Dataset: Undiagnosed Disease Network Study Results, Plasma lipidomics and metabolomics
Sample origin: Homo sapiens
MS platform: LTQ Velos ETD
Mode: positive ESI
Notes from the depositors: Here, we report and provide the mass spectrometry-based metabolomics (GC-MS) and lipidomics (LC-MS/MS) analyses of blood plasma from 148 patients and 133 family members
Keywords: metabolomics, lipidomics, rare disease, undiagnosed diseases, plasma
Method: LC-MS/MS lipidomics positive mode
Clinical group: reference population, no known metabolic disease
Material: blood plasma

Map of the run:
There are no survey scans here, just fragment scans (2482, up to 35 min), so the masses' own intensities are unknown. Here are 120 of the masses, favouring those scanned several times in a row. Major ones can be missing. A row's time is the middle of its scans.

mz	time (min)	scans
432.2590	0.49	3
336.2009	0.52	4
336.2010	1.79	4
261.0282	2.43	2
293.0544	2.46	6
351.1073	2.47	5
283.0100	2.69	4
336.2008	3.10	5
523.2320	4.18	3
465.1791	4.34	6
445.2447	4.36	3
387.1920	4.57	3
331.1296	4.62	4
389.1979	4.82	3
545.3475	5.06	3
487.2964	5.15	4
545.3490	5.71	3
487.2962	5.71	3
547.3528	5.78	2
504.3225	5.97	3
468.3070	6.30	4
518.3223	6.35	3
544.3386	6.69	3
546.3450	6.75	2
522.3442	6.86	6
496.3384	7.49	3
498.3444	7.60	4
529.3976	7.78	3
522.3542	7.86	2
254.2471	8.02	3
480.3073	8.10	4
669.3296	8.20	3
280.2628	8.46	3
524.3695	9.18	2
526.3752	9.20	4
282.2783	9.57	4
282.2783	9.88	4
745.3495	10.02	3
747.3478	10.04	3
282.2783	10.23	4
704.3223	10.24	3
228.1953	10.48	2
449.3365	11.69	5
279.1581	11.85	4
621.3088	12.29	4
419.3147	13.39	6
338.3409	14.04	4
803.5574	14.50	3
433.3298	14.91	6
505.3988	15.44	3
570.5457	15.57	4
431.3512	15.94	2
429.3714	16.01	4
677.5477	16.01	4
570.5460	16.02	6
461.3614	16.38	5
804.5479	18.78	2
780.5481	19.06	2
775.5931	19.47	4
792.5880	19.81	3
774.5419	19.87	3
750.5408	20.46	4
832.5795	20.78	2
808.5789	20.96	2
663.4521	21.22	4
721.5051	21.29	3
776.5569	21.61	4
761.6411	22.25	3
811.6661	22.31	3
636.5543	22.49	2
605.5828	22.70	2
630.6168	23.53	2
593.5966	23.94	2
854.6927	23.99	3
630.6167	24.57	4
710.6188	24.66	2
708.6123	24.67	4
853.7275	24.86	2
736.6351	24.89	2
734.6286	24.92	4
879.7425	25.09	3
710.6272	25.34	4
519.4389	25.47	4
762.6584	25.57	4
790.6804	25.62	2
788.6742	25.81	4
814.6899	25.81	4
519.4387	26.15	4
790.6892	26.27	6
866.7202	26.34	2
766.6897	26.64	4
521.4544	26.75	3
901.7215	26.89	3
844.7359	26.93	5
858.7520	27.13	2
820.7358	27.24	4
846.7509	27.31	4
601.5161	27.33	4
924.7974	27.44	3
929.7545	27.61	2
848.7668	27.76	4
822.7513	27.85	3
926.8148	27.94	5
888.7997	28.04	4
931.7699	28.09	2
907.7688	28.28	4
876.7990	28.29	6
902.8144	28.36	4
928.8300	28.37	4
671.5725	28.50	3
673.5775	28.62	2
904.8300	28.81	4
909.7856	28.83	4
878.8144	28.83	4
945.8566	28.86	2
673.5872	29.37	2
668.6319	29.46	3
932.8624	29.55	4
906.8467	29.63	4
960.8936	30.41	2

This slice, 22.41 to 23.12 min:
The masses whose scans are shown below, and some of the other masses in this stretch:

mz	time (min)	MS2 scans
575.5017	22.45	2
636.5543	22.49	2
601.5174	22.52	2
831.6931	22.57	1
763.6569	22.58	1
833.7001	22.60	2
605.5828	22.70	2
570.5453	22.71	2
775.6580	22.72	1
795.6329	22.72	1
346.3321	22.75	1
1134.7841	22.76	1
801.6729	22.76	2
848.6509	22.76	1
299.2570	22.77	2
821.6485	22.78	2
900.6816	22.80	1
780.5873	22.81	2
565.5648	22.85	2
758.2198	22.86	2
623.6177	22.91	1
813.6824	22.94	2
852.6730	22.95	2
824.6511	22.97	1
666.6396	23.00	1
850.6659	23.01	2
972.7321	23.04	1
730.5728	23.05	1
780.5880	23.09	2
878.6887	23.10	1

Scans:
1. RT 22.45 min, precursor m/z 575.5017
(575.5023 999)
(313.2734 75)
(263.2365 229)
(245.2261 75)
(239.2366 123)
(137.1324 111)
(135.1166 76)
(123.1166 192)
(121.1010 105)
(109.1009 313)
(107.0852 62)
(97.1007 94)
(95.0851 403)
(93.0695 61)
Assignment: Composition C37H67O4+; not identified further.
Annotated peaks:
93.0695: C7H9+
95.0851: C7H11+
97.1007: C7H13+
107.0852: C8H11+
109.1009: C8H13+
121.1010: C9H13+
123.1166: C9H15+
135.1166: C10H15+
137.1324: C10H17+
239.2366: C16H31O+
245.2261: C18H29+
263.2365: C18H31O+
313.2734: C19H37O3+
575.5023: C37H67O4+ precursor

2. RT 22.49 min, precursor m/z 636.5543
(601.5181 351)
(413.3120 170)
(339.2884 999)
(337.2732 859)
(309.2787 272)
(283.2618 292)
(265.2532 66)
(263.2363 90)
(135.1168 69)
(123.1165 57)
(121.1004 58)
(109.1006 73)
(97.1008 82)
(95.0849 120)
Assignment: DG 18:1_18:2, C39H70O5, [M+NH4]+; diacylglycerol by its class-specific fragments. Double-bond positions are not determined.
Annotated peaks:
95.0849: C7H11+
97.1008: C7H13+
109.1006: C8H13+
121.1004: C9H13+
123.1165: C9H15+
135.1168: C10H15+
263.2363: C18H31O+
265.2532: C18H33O+
283.2618: C18H35O2+
309.2787: C20H37O2+
337.2732: C21H37O3+
339.2884: C21H39O3+
601.5181: C39H69O4+ loss of H2O + NH3

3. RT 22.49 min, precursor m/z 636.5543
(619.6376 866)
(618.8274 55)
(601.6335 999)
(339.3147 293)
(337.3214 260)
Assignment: Likely inorganic or metal-containing ion.

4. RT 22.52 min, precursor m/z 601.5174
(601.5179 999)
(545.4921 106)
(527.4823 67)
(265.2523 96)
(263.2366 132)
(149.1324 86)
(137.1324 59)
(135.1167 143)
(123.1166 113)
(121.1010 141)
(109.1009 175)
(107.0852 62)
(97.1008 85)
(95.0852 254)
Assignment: Comes out with scan 2, and together they fit one molecule, C39H70O5, as [M+NH4]+ there and [M+H-H2O]+ here. So this ion is probably C39H69O4+.
Annotated peaks:
95.0852: C7H11+
97.1008: C7H13+
107.0852: C8H11+
109.1009: C8H13+
121.1010: C9H13+
123.1166: C9H15+
135.1167: C10H15+
137.1324: C10H17+
149.1324: C11H17+
263.2366: C18H31O+
265.2523: C18H33O+
527.4823: C36H63O2+ loss of C3H6O2
545.4921: C36H65O3+ loss of C3H4O
601.5179: C39H69O4+ precursor

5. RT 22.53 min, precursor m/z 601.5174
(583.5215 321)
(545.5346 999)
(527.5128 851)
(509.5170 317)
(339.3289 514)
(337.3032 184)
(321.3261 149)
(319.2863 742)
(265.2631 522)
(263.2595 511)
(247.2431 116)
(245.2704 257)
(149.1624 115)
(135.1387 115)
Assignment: Elutes with scan 2, and the two masses fit one molecule, C39H70O5, as [M+NH4]+ there and [M+H-H2O]+ here. So this ion is probably C39H69O4+.

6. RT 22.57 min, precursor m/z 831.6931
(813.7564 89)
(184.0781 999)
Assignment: Ion formula probably C47H96N2O7P+. This scan alone may not settle the call. Much of the strong signal is not assigned to this ion.

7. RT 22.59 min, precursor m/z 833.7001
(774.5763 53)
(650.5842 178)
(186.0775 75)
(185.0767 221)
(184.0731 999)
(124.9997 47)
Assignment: Ion formula probably C47H96N2O7P+. What was isolated is the M+2 isotope of that ion.

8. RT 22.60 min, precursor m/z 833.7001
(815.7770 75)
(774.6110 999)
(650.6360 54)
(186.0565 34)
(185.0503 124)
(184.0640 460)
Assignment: Ion formula probably C47H96N2O7P+. What was isolated is the M+2 isotope of that ion.

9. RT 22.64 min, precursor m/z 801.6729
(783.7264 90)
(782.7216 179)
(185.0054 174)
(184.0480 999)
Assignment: Ion formula probably C46H92N2O6P+. What was isolated is the M+2 isotope of that ion.

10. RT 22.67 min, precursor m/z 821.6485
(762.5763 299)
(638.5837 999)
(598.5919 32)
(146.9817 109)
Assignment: Likely formula C46H91N2O6P ([M+Na]+, ion C46H91N2NaO6P+). Class: Sphingolipids.
Annotated peaks:
146.9817: C2H5NaO4P+
762.5763: C43H82NNaO6P+ loss of C3H9N

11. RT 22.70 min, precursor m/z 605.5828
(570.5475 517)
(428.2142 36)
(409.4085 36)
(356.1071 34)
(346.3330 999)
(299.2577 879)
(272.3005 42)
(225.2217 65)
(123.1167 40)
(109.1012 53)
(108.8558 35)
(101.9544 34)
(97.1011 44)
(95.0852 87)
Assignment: Mass differences fit H2O + NH3 to 570.5475. By mass alone: 109.1012 C8H13+, 95.0852 C7H11+. No formula scored well. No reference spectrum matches.

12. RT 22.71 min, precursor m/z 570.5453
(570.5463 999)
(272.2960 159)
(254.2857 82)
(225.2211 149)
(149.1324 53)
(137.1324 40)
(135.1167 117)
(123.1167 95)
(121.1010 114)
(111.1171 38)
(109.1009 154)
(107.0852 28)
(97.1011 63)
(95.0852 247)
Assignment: Ion formula probably C35H72NO4+. This scan alone may not settle the call.
Annotated peaks:
95.0852: C7H11+
97.1011: C7H13+
107.0852: C8H11+
109.1009: C8H13+
111.1171: C8H15+
121.1010: C9H13+
123.1167: C9H15+
135.1167: C10H15+
137.1324: C10H17+
149.1324: C11H17+
225.2211: C15H29O+
570.5463: C35H72NO4+ precursor

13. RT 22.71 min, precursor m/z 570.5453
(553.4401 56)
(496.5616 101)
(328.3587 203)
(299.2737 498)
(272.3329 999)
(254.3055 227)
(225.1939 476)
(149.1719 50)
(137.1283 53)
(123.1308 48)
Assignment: Ion formula probably C35H72NO4+. This scan alone may not settle the call.

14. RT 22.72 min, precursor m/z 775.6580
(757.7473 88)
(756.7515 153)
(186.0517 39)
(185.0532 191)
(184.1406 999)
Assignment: Ion formula probably C44H90N2O6P+. What was isolated is the M+2 isotope of that ion.

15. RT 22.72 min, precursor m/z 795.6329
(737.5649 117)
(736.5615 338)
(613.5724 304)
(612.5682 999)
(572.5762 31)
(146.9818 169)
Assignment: Likely formula C44H89N2O6P ([M+Na]+, ion C44H89N2NaO6P+).
Annotated peaks:
146.9818: C2H5NaO4P+
736.5615: C41H80NNaO6P+ loss of C3H9N

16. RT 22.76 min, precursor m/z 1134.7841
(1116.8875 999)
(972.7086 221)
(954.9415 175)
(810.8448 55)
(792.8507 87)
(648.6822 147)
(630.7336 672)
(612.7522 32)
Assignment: Ion formula probably C60H112NO18+. This scan alone may not settle the call.

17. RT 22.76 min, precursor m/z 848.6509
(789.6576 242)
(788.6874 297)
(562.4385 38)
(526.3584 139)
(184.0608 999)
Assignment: Likely formula C50H90NO7P ([M+H]+, ion C50H91NO7P+). This scan alone may not settle the call.
Annotated peaks:
184.0608: C8H10NO4+

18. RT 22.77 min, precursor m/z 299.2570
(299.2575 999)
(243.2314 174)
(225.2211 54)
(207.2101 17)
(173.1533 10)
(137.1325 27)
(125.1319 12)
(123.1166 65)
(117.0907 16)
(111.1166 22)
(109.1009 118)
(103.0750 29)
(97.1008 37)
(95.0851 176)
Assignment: Composition C18H35O3+; not identified further.
Annotated peaks:
95.0851: C7H11+
97.1008: C7H13+
103.0750: C5H11O2+
109.1009: C8H13+
111.1166: C8H15+
117.0907: C6H13O2+
123.1166: C9H15+
125.1319: C9H17+
137.1325: C10H17+
173.1533: C10H21O2+
207.2101: C15H27+ loss of C3H8O3
225.2211: C15H29O+ loss of C3H6O2
243.2314: C15H31O2+ loss of C3H4O
299.2575: C18H35O3+ precursor

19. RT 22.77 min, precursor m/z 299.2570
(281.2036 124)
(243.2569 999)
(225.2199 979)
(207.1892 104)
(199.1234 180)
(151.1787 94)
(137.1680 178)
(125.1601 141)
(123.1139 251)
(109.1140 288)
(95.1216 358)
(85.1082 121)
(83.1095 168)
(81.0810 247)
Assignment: Ion formula probably C18H35O3+.

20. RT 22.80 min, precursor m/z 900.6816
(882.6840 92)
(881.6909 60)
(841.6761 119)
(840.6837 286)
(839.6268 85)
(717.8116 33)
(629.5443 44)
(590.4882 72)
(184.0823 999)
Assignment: Ion formula probably C54H95NO7P+. This scan alone may not settle the call.

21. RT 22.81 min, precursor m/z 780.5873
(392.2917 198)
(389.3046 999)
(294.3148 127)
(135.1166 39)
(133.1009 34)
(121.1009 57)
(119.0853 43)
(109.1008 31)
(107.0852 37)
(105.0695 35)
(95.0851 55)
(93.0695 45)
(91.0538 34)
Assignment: Composition C45H83NO7P+; not identified further.
Annotated peaks:
93.0695: C7H9+
95.0851: C7H11+
119.0853: C9H11+
121.1009: C9H13+
294.3148: C20H40N+
389.3046: C25H41O3+
392.2917: C20H43NO4P+

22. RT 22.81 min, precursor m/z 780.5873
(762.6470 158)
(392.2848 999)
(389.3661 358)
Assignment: Ion formula probably C45H83NO7P+.

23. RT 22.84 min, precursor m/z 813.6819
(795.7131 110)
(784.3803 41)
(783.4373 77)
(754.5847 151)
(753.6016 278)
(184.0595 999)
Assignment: Ion formula probably C47H94N2O6P+. This scan alone may not settle the call.

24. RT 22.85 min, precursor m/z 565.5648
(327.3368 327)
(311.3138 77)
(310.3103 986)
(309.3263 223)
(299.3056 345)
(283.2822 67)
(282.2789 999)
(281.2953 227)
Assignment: [M+H]+ of C36H72N2O2; probably N-[2-(hexadecanoylamino)ethyl]octadecanamide, CCCCCCCCCCCCCCCCCC(=O)NCCNC(=O)CCCCCCCCCCCCCCC or a near isomer. Class: Fatty Acyls.
Annotated peaks:
281.2953: C18H37N2+
282.2789: C18H36NO+
299.3056: C18H39N2O+
309.3263: C20H41N2+
310.3103: C20H40NO+
327.3368: C20H43N2O+

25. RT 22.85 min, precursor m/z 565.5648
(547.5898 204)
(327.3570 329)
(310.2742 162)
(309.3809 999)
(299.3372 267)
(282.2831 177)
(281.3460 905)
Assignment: Composition C36H73N2O2+; not identified further. This scan alone may not settle the call. Much of the strong signal is not assigned to this ion.

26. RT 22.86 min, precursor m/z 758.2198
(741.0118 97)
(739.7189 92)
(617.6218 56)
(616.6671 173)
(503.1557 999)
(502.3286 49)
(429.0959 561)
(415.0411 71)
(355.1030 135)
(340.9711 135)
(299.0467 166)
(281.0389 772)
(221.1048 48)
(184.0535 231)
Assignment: Likely siloxane background ion. This scan alone may not settle the call.

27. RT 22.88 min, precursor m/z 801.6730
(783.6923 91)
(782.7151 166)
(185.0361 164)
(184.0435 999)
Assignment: A weak lead: SM 41:2;O2, C46H91N2O6P, [M+H]+. What was isolated is the M+2 isotope of that ion.

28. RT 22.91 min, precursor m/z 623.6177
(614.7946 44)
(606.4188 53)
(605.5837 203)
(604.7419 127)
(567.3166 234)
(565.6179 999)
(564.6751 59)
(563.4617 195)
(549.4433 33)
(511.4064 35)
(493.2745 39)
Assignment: Likely inorganic or metal-containing ion. This scan alone may not settle the call.

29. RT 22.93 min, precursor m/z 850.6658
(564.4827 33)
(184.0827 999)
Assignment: Ion formula probably C50H93NO7P+. This scan alone may not settle the call.

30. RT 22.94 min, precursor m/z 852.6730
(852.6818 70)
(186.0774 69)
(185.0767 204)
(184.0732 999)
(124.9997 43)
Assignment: Likely the lipid PC O-42:5 (C50H92NO7P, [M+H]+). What was isolated is the M+2 isotope of that ion.

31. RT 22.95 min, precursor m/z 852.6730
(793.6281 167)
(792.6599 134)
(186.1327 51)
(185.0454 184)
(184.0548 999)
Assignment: Ion formula probably C50H93NO7P+. What was isolated is the M+2 isotope of that ion.

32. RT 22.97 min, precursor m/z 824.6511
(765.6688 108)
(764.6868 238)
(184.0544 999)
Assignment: Ion formula probably C48H91NO7P+. This scan alone may not settle the call. Much of the strong signal is not assigned to this ion.

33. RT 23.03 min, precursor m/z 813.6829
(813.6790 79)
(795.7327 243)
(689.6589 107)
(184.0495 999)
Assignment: Likely formula C47H93N2O6P ([M+H]+, ion C47H94N2O6P+).

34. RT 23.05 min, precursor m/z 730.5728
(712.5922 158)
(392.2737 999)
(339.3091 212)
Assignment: Composition C41H81NO7P+; not identified further. This scan alone may not settle the call.

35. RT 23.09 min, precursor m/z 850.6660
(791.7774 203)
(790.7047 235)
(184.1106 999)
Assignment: Ion formula probably C50H93NO7P+.

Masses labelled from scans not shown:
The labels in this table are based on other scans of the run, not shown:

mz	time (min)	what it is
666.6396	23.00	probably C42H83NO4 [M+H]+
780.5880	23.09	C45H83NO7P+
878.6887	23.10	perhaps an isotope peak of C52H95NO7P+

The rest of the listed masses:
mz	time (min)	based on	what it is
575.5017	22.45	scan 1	C37H67O4+
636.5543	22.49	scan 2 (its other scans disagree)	DG 18:1_18:2, C39H70O5 [M+NH4]+
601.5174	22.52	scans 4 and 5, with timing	probably [M+H-H2O]+ of the molecule that gives 636.5543 (DG 18:1_18:2)
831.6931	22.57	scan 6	tentatively C47H96N2O7P+ (the spectrum may be mixed)
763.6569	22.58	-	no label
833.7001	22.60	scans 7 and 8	perhaps an isotope peak of C47H96N2O7P+
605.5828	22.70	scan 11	no label
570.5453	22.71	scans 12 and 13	tentatively C35H72NO4+
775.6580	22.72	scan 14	perhaps an isotope peak of C44H90N2O6P+
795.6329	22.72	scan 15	probably C44H89N2O6P [M+Na]+
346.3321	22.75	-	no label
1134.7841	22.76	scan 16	tentatively C60H112NO18+
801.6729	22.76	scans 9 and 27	perhaps an isotope peak of C46H92N2O6P+
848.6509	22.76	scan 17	probably C50H90NO7P [M+H]+
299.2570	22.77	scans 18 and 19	C18H35O3+
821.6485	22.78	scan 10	probably C46H91N2O6P [M+Na]+
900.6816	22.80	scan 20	tentatively C54H95NO7P+
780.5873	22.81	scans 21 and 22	C45H83NO7P+
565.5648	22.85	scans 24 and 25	likely N-[2-(hexadecanoylamino)ethyl]octadecanamide or an isomer, C36H72N2O2 [M+H]+, usually a lab contaminant
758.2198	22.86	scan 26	probably a siloxane background ion
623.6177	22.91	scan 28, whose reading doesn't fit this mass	no label
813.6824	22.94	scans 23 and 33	probably C47H93N2O6P [M+H]+
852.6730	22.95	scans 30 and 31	perhaps an isotope peak of C50H93NO7P+
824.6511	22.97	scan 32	tentatively C48H91NO7P+ (the spectrum may be mixed)
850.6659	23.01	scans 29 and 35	tentatively C50H93NO7P+
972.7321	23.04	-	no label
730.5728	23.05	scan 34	probably C41H81NO7P+

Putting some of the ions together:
- At 22.49 min, 2 masses probably come from one molecule, DG 18:1_18:2 (C39H70O5): 636.5543 [M+NH4]+ and 601.5174 [M+H-H2O]+.